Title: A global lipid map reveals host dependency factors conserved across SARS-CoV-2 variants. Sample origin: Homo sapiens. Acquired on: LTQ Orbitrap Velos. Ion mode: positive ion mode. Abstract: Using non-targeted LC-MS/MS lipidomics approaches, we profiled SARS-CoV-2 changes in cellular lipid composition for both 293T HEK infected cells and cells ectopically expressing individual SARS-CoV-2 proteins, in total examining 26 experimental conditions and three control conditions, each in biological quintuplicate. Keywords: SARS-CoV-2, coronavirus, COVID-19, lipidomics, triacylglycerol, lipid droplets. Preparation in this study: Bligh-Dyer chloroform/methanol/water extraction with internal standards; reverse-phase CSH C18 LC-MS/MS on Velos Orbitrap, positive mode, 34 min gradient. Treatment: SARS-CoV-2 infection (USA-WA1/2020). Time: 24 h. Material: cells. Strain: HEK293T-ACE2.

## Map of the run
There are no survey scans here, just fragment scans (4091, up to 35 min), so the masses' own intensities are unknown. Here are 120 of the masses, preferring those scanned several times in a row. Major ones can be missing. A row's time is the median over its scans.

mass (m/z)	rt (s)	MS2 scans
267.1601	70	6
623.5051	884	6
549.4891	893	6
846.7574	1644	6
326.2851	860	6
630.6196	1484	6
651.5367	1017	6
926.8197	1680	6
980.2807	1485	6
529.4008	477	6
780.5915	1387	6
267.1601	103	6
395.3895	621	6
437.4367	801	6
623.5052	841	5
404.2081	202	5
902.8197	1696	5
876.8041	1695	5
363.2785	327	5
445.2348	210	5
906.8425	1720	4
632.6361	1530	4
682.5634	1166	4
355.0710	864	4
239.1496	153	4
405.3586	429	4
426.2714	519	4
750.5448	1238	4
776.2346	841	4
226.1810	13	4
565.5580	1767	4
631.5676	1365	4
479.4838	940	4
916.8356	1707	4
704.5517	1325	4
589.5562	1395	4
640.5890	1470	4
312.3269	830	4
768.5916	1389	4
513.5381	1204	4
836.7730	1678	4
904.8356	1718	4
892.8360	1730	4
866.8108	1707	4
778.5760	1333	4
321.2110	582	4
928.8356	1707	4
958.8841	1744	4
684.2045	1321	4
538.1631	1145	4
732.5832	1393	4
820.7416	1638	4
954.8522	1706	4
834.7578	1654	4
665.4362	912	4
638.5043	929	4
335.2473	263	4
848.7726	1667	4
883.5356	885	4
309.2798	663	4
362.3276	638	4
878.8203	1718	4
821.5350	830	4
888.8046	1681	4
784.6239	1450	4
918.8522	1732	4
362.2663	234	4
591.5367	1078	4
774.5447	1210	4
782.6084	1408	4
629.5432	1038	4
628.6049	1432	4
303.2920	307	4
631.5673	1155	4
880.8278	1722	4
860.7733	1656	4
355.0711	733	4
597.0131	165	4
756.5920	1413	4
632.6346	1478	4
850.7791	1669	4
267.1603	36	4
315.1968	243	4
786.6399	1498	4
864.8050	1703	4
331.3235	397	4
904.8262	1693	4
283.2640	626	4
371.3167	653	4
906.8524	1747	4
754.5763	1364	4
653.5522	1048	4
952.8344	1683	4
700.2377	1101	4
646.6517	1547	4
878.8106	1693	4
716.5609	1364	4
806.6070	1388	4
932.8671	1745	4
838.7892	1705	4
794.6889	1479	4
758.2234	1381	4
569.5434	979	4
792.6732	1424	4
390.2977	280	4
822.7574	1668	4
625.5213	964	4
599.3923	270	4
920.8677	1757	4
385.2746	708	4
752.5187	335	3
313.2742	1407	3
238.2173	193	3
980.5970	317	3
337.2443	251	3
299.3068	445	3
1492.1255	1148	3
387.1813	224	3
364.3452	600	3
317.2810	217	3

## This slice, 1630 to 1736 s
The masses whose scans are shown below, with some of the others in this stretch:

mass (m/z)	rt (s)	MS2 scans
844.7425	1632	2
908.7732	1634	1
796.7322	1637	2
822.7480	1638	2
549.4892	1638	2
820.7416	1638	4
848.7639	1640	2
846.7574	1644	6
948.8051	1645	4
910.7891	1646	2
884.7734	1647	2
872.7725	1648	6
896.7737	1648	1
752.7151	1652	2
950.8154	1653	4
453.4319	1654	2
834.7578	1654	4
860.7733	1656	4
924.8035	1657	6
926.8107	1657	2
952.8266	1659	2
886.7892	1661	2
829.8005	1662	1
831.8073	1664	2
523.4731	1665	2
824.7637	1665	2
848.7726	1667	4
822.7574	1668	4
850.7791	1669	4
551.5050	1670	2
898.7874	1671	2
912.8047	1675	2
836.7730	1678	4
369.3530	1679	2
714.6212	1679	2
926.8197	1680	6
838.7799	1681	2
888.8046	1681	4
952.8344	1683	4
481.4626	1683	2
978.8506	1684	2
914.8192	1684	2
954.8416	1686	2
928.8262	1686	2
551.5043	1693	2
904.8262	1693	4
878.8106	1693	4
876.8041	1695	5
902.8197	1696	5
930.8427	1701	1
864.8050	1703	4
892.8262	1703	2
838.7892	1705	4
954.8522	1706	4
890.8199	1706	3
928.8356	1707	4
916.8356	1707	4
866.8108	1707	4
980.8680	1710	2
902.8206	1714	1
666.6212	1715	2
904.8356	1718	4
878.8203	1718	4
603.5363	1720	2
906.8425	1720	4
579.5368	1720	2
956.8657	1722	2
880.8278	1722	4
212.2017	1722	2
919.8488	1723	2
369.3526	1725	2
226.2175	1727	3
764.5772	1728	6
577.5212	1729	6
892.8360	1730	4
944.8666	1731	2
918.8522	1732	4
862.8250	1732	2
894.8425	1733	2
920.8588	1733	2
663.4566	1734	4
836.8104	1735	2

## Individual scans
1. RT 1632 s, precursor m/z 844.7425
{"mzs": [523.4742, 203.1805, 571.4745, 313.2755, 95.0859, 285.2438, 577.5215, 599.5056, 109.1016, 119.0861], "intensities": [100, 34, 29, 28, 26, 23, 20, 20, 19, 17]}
triacylglycerol; TG 50:4; C53H94O6; [M+NH4]+. Sum composition; the individual chains are not resolved.
Assigned peaks: 599.5056: C39H67O4+ | 577.5215: C37H69O4+ | 571.4745: C37H63O4+ | 523.4742: C33H63O4+ | 313.2755: C19H37O3+ | 285.2438: C17H33O3+ | 203.1805: C15H23+ | 119.0861: C9H11+ | 109.1016: C8H13+ | 95.0859: C7H11+

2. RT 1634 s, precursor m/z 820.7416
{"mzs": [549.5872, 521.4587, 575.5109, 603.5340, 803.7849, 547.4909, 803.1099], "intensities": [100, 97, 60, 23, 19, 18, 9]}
Ion formula C51H98NO6+; adduct and structure open. Class: Glycerolipids.
Assigned peaks: 521.4587: C33H61O4+

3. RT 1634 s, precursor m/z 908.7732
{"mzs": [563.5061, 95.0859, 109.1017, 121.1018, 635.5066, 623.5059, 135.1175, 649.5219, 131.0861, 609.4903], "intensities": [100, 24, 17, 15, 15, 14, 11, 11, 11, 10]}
Level 3: TG 55:7 | C58H98O6 | [M+NH4]+.
Assigned peaks: 649.5219: C43H69O4+ | 635.5066: C42H67O4+ | 623.5059: C41H67O4+ | 609.4903: C40H65O4+ | 563.5061: C36H67O4+ | 135.1175: C10H15+ | 131.0861: C10H11+ | 121.1018: C9H13+ | 109.1017: C8H13+ | 95.0859: C7H11+

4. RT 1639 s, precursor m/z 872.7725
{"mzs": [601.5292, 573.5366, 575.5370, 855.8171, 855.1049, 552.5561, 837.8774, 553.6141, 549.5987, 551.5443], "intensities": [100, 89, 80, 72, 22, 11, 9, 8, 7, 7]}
Ion formula C55H102NO6+; adduct and structure open. Class: Glycerolipids.
Assigned peaks: 549.5987: C38H77O+

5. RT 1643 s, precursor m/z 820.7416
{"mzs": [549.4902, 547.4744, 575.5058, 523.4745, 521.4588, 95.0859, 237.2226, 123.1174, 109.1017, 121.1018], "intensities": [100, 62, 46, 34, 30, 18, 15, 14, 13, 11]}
[M+NH4]+ of TG 48:2, C51H94O6 (rule-based lipid annotation). Sum composition; the individual chains are not resolved.
Assigned peaks: 575.5058: C37H67O4+ | 549.4902: C35H65O4+ | 547.4744: C35H63O4+ | 523.4745: C33H63O4+ | 521.4588: C33H61O4+ | 237.2226: C16H29O+ | 123.1174: C9H15+ | 121.1018: C9H13+ | 109.1017: C8H13+ | 95.0859: C7H11+

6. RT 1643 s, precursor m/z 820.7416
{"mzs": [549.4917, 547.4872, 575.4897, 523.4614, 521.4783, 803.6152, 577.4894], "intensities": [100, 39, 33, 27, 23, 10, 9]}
Ion formula C51H98NO6+; adduct and structure open. Class: Glycerolipids.
Assigned peaks: 549.4917: C35H65O4+

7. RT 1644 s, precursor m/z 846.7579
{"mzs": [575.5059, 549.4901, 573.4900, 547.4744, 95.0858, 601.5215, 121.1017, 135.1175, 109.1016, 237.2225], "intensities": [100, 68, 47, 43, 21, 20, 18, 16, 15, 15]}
Level 3: TG 50:3 | C53H96O6 | [M+NH4]+.
Assigned peaks: 601.5215: C39H69O4+ | 575.5059: C37H67O4+ | 573.4900: C37H65O4+ | 549.4901: C35H65O4+ | 547.4744: C35H63O4+ | 237.2225: C16H29O+ | 135.1175: C10H15+ | 121.1017: C9H13+ | 109.1016: C8H13+ | 95.0858: C7H11+

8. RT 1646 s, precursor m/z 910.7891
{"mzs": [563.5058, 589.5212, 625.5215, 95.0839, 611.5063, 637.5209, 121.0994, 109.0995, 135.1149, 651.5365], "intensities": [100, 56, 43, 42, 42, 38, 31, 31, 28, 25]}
triacylglycerol; TG 55:6; C58H100O6; [M+NH4]+.
Assigned peaks: 651.5365: C43H71O4+ | 637.5209: C42H69O4+ | 625.5215: C41H69O4+ | 611.5063: C40H67O4+ | 589.5212: C38H69O4+ | 563.5058: C36H67O4+

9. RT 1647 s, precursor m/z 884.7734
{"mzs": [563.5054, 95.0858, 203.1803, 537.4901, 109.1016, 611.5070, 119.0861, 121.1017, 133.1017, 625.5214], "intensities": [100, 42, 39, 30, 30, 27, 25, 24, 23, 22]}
Ion formula C56H102NO6+; adduct and structure open. Class: Glycerolipids.
Assigned peaks: 625.5214: C41H69O4+ | 611.5070: C40H67O4+ | 563.5054: C36H67O4+ | 537.4901: C34H65O4+ | 203.1803: C15H23+ | 133.1017: C10H13+ | 121.1017: C9H13+ | 119.0861: C9H11+ | 109.1016: C8H13+ | 95.0858: C7H11+

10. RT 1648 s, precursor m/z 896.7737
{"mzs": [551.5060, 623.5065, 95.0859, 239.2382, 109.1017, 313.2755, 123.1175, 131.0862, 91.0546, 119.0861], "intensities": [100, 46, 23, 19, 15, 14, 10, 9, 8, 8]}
[M+NH4]+ of TG 54:6, C57H98O6 (rule-based lipid annotation).
Assigned peaks: 623.5065: C41H67O4+ | 551.5060: C35H67O4+ | 313.2755: C19H37O3+ | 239.2382: C16H31O+ | 131.0862: C10H11+ | 123.1175: C9H15+ | 119.0861: C9H11+ | 109.1017: C8H13+ | 95.0859: C7H11+ | 91.0546: C7H7+

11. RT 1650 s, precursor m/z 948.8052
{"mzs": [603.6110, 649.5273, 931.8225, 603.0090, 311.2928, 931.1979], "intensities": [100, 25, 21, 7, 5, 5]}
C61H106NO6+; most likely C61H102O6 as [M+NH4]+. No structure assigned. Class: Glycerolipids.
Assigned peaks: 603.6110: C41H79O2+

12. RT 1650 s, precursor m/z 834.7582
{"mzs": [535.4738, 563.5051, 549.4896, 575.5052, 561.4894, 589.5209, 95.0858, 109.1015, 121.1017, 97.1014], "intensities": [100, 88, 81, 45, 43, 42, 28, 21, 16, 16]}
[M+NH4]+ of TG 49:2, C52H96O6 (rule-based lipid annotation).
Assigned peaks: 589.5209: C38H69O4+ | 575.5052: C37H67O4+ | 563.5051: C36H67O4+ | 561.4894: C36H65O4+ | 549.4896: C35H65O4+ | 535.4738: C34H63O4+ | 121.1017: C9H13+ | 109.1015: C8H13+ | 97.1014: C7H13+ | 95.0858: C7H11+

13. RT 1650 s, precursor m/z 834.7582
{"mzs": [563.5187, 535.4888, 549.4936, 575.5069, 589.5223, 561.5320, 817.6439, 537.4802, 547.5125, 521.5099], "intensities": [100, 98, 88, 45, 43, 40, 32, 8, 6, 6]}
triacylglycerol; TG 49:2; C52H96O6; [M+NH4]+.
Assigned peaks: 589.5223: C38H69O4+ | 575.5069: C37H67O4+ | 547.5125: C36H67O3+

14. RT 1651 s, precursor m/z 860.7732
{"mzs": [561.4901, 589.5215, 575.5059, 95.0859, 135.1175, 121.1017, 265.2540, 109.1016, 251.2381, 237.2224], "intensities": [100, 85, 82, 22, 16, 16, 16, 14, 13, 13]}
Lipid: TG 51:3 (C54H98O6, [M+NH4]+).
Assigned peaks: 589.5215: C38H69O4+ | 575.5059: C37H67O4+ | 561.4901: C36H65O4+ | 265.2540: C18H33O+ | 251.2381: C17H31O+ | 237.2224: C16H29O+ | 135.1175: C10H15+ | 121.1017: C9H13+ | 109.1016: C8H13+ | 95.0859: C7H11+

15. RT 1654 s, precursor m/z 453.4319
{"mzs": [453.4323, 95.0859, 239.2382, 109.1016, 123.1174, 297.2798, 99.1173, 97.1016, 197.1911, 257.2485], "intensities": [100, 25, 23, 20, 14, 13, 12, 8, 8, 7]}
Formula C29H56O3 ([M+H]+), rings plus double bonds: 2. No structure assigned.
Assigned peaks: 453.4323: precursor | 297.2798: C19H37O2+ | 257.2485: C16H33O2+ | 239.2382: C16H31O+ | 197.1911: C13H25O+ | 123.1174: C9H15+ | 109.1016: C8H13+ | 99.1173: C7H15+ | 97.1016: C7H13+ | 95.0859: C7H11+

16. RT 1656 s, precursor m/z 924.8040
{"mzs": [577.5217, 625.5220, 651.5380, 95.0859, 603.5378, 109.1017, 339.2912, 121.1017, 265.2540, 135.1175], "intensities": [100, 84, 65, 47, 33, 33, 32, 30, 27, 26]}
Level 3: TG 56:6 | C59H102O6 | [M+NH4]+.
Assigned peaks: 651.5380: C43H71O4+ | 625.5220: C41H69O4+ | 603.5378: C39H71O4+ | 577.5217: C37H69O4+ | 339.2912: C21H39O3+ | 265.2540: C18H33O+ | 135.1175: C10H15+ | 121.1017: C9H13+ | 109.1017: C8H13+ | 95.0859: C7H11+

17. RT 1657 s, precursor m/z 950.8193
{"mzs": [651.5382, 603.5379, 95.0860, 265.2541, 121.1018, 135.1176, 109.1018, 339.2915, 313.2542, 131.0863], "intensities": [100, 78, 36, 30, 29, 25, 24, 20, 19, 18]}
triacylglycerol; TG 58:7; C61H104O6; [M+NH4]+.
Assigned peaks: 651.5382: C43H71O4+ | 603.5379: C39H71O4+ | 339.2915: C21H39O3+ | 313.2542: C22H33O+ | 265.2541: C18H33O+ | 135.1176: C10H15+ | 131.0863: C10H11+ | 121.1018: C9H13+ | 109.1018: C8H13+ | 95.0860: C7H11+

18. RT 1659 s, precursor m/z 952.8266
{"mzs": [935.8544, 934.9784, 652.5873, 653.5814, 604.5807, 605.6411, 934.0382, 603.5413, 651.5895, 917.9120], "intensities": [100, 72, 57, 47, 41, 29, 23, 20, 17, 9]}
Tentative composition C61H108NO6+. What was isolated is the M+2 isotope of that ion.

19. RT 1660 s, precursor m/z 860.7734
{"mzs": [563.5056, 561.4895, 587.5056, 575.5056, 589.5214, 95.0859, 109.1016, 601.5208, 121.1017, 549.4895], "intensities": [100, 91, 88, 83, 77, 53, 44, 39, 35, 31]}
[M+NH4]+ of TG 51:3, C54H98O6 (rule-based lipid annotation).
Assigned peaks: 601.5208: C39H69O4+ | 589.5214: C38H69O4+ | 587.5056: C38H67O4+ | 575.5056: C37H67O4+ | 563.5056: C36H67O4+ | 561.4895: C36H65O4+ | 549.4895: C35H65O4+ | 121.1017: C9H13+ | 109.1016: C8H13+ | 95.0859: C7H11+

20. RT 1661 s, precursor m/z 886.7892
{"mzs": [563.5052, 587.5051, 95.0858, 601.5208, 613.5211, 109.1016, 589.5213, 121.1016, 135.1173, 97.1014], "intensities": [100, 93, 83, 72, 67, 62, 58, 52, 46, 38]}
Level 3: TG 53:4 | C56H100O6 | [M+NH4]+.
Assigned peaks: 613.5211: C40H69O4+ | 601.5208: C39H69O4+ | 589.5213: C38H69O4+ | 587.5051: C38H67O4+ | 563.5052: C36H67O4+ | 135.1173: C10H15+ | 121.1016: C9H13+ | 109.1016: C8H13+ | 97.1014: C7H13+ | 95.0858: C7H11+

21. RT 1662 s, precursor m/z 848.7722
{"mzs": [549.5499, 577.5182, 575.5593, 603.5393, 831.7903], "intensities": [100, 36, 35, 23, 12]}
Ion formula C53H102NO6+; adduct and structure open. Class: Glycerolipids.
Assigned peaks: 603.5393: C39H71O4+

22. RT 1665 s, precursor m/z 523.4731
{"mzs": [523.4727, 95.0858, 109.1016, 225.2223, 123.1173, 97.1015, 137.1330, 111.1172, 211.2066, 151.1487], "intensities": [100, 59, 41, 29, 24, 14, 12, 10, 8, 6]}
Ion formula C33H63O4+; adduct and structure open. Class: Glycerolipids.
Assigned peaks: 523.4727: precursor | 225.2223: C15H29O+ | 211.2066: C14H27O+ | 151.1487: C11H19+ | 137.1330: C10H17+ | 123.1173: C9H15+ | 111.1172: C8H15+ | 109.1016: C8H13+ | 97.1015: C7H13+ | 95.0858: C7H11+

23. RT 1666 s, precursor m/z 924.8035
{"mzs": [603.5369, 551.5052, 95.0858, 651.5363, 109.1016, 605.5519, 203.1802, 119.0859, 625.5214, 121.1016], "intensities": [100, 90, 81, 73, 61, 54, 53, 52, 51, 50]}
Ion formula C59H106NO6+; adduct and structure open. Class: Glycerolipids.
Assigned peaks: 651.5363: C43H71O4+ | 625.5214: C41H69O4+ | 605.5519: C39H73O4+ | 603.5369: C39H71O4+ | 551.5052: C35H67O4+ | 203.1802: C15H23+ | 121.1016: C9H13+ | 119.0859: C9H11+ | 109.1016: C8H13+ | 95.0858: C7H11+

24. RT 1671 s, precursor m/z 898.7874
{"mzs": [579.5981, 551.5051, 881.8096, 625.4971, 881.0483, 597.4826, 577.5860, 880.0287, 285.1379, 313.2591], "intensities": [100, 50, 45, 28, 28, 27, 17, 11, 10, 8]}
Ion formula C57H104NO6+; adduct and structure open. Class: Glycerolipids.
Assigned peaks: 551.5051: C35H67O4+ | 285.1379: C17H19NO3+•

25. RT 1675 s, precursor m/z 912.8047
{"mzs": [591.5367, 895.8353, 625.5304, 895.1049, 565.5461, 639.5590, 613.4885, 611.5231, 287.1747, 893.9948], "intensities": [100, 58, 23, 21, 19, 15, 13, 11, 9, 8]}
Ion formula C58H106NO6+; adduct and structure open. Class: Glycerolipids.
Assigned peaks: 639.5590: C39H75O6+ | 591.5367: C38H71O4+

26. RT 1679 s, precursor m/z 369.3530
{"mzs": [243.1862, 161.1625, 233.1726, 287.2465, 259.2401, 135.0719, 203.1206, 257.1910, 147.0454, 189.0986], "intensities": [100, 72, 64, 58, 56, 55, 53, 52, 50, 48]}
Ion formula C27H45+; adduct and structure open. A better scan would help confirm this. Much of the strong signal is not assigned to this ion.

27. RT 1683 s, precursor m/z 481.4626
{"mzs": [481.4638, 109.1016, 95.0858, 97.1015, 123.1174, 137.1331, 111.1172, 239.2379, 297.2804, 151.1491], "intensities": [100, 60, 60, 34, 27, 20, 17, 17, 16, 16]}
Formula C31H60O3 ([M+H]+), rings plus double bonds: 2. No structure assigned.
Assigned peaks: 481.4638: precursor | 297.2804: C19H37O2+ | 239.2379: C16H31O+ | 151.1491: C11H19+ | 137.1331: C10H17+ | 123.1174: C9H15+ | 111.1172: C8H15+ | 109.1016: C8H13+ | 97.1015: C7H13+ | 95.0858: C7H11+

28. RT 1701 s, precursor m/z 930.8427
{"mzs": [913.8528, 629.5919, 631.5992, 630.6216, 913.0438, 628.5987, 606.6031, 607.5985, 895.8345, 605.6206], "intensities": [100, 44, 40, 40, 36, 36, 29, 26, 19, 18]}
Ion formula C59H110NO6+; adduct and structure open. What was isolated is the M+2 isotope of that ion.

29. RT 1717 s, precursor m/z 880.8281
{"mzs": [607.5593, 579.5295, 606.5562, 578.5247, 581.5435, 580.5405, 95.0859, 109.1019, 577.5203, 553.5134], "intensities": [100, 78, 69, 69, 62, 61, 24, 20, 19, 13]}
Tentative composition C55H108NO6+. What was isolated is the M+2 isotope of that ion.

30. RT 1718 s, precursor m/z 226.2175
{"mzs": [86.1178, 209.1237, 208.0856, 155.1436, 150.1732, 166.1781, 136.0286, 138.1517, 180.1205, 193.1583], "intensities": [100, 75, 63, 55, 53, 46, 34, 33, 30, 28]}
Tentative composition C14H28NO+. A better scan would help confirm this. Much of the strong signal is not assigned to this ion.

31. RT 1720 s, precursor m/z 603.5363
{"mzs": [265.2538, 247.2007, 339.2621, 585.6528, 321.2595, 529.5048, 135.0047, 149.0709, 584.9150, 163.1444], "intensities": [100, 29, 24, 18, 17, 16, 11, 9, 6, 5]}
Tentative composition C39H71O4+.
Assigned peaks: 321.2595: C24H33+ | 265.2538: C18H33O+

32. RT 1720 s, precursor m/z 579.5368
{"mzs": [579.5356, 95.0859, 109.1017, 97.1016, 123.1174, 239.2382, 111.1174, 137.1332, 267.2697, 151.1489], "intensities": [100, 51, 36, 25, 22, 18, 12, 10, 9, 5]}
Tentative composition C37H71O4+.
Assigned peaks: 579.5356: precursor | 267.2697: C18H35O+ | 239.2382: C16H31O+ | 151.1489: C11H19+ | 137.1332: C10H17+ | 123.1174: C9H15+ | 111.1174: C8H15+ | 109.1017: C8H13+ | 97.1016: C7H13+ | 95.0859: C7H11+

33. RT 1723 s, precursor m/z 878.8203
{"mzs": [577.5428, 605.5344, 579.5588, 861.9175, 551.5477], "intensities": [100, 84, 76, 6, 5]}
Tentative composition C55H108NO6+.

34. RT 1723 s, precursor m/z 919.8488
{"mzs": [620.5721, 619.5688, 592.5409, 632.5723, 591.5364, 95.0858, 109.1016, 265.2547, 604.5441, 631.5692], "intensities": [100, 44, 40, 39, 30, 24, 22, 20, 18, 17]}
Low-mass fragments fit 109.1016 C8H13+, 95.0858 C7H11+. No formula scored well. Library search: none. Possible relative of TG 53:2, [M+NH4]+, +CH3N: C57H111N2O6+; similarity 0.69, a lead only.

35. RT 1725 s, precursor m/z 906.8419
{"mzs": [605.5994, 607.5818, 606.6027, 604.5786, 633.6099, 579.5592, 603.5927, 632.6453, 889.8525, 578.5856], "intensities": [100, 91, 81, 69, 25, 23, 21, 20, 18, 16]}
Tentative composition C57H110NO6+. What was isolated is the M+2 isotope of that ion.

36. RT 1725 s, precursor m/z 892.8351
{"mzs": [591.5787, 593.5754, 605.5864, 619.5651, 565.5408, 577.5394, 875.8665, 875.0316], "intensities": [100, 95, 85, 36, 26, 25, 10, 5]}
Ion formula C56H110NO6+; adduct and structure open. A better scan would help confirm this.

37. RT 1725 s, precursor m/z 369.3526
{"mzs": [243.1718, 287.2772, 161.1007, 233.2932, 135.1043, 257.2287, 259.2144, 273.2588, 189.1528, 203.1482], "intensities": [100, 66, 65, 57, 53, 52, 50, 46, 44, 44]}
Tentative composition C27H45+. A better scan would help confirm this. Much of the strong signal is not assigned to this ion.

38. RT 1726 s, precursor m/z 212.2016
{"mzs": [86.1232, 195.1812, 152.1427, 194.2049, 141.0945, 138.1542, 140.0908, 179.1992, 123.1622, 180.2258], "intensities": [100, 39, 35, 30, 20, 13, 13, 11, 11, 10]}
Tentative composition C13H26NO+. Much of the strong signal is not assigned to this ion.

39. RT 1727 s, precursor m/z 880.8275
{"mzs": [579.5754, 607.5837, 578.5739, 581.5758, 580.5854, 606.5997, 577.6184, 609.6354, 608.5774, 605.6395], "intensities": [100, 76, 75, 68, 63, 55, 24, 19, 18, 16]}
Tentative composition C55H108NO6+. What was isolated is the M+2 isotope of that ion.

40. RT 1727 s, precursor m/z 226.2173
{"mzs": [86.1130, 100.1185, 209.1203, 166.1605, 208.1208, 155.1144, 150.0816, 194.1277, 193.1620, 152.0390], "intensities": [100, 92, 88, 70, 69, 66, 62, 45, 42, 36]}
Tentative composition C14H28NO+. A better scan would help confirm this. Much of the strong signal is not assigned to this ion.

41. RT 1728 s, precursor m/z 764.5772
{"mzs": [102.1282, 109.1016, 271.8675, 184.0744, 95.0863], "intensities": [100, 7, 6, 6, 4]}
Low-mass fragments fit 109.1016 C8H13+, 102.1282 C6H16N+. No formula scored well. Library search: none.

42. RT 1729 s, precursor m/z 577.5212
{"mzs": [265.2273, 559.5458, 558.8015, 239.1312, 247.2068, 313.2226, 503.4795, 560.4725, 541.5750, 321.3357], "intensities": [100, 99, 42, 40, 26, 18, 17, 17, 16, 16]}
Tentative composition C37H69O4+. A better scan would help confirm this. Much of the strong signal is not assigned to this ion.

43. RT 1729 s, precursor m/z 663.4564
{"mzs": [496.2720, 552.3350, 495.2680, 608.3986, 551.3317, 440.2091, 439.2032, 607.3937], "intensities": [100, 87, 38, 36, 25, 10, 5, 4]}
Likely Tris(2,4-di-tert-butylphenyl)phosphate, CC(C)(C)c1ccc(OP(=O)(Oc2ccc(C(C)(C)C)cc2C(C)(C)C)Oc2ccc(C(C)(C)C)cc2C(C)(C)C)c(C(C)(C)C)c1 (C42H63O4P, [M+H]+).

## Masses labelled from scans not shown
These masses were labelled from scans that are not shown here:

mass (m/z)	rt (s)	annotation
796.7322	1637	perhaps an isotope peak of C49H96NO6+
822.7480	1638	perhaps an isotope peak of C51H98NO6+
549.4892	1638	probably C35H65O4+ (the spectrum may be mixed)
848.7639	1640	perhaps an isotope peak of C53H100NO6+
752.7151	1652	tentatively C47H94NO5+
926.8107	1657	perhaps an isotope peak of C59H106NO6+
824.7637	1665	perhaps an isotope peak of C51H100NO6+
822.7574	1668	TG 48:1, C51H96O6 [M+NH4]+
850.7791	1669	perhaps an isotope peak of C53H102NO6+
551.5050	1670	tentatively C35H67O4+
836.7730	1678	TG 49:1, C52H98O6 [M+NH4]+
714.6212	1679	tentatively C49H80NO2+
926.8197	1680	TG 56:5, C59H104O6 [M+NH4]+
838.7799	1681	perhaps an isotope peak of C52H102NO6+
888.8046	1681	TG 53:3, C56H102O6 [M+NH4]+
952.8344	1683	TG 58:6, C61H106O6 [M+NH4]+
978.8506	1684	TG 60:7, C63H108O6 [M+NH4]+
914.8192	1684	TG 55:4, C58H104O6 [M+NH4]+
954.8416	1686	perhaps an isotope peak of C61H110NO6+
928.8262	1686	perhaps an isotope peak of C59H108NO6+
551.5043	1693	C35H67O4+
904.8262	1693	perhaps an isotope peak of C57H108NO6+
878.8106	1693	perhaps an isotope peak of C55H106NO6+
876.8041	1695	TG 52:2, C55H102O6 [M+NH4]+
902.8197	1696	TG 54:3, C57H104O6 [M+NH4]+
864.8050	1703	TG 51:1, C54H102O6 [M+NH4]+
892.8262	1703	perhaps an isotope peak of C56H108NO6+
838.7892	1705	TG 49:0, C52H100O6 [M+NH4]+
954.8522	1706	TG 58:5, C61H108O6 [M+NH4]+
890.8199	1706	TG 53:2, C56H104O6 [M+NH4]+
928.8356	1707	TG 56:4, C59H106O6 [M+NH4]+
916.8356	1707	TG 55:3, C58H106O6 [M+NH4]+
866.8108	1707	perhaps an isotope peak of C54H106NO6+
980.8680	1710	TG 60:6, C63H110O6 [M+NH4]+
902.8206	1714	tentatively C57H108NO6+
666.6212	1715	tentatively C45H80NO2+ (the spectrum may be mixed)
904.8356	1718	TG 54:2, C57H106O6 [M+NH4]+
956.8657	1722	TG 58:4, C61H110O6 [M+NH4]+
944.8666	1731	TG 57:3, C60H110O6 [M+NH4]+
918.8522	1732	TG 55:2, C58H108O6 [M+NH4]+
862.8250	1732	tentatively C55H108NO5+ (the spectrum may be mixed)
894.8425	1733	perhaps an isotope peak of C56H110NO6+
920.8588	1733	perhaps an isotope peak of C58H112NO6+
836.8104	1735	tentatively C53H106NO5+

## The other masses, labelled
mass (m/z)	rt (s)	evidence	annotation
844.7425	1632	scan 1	TG 50:4, C53H94O6 [M+NH4]+
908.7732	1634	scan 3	TG 55:7, C58H98O6 [M+NH4]+
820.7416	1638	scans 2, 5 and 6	TG 48:2, C51H94O6 [M+NH4]+
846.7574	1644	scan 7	TG 50:3, C53H96O6 [M+NH4]+
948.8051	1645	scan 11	probably C61H102O6 [M+NH4]+
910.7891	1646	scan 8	TG 55:6, C58H100O6 [M+NH4]+
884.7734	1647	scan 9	C56H102NO6+
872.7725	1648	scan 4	C55H102NO6+
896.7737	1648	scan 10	TG 54:6, C57H98O6 [M+NH4]+
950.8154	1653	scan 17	TG 58:7, C61H104O6 [M+NH4]+
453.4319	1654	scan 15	probably C29H56O3 [M+H]+
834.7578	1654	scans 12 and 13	TG 49:2, C52H96O6 [M+NH4]+
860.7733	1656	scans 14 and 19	TG 51:3, C54H98O6 [M+NH4]+
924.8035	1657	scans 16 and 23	TG 56:6, C59H102O6 [M+NH4]+
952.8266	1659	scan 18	perhaps an isotope peak of C61H108NO6+
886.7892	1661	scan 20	TG 53:4, C56H100O6 [M+NH4]+
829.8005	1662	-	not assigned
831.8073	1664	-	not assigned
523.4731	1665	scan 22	C33H63O4+
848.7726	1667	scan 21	C53H102NO6+
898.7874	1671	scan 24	C57H104NO6+
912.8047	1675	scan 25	C58H106NO6+
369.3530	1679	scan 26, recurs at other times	probably C27H45+ (the spectrum may be mixed) (perhaps background, or a peak's tail)
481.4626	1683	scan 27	probably C31H60O3 [M+H]+
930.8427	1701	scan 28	perhaps an isotope peak of C59H110NO6+
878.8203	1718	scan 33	tentatively C55H108NO6+
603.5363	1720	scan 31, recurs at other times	tentatively C39H71O4+ (perhaps background, or a peak's tail)
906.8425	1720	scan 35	perhaps an isotope peak of C57H110NO6+
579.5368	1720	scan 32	tentatively C37H71O4+
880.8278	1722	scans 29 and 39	perhaps an isotope peak of C55H108NO6+
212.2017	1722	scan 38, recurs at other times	tentatively C13H26NO+ (the spectrum may be mixed) (perhaps background, or a peak's tail)
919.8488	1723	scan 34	not assigned
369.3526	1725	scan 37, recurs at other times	tentatively C27H45+ (the spectrum may be mixed) (perhaps background, or a peak's tail)
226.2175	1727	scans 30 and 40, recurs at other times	tentatively C14H28NO+ (the spectrum may be mixed) (perhaps background, or a peak's tail)
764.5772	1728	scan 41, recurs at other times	not assigned (perhaps background, or a peak's tail)
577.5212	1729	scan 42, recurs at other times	tentatively C37H69O4+ (the spectrum may be mixed) (perhaps background, or a peak's tail)
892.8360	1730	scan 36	probably C56H110NO6+
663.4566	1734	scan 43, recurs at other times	likely Tris(2,4-di-tert-butylphenyl)phosphate, C42H63O4P [M+H]+, usually a lab contaminant (perhaps background, or a peak's tail)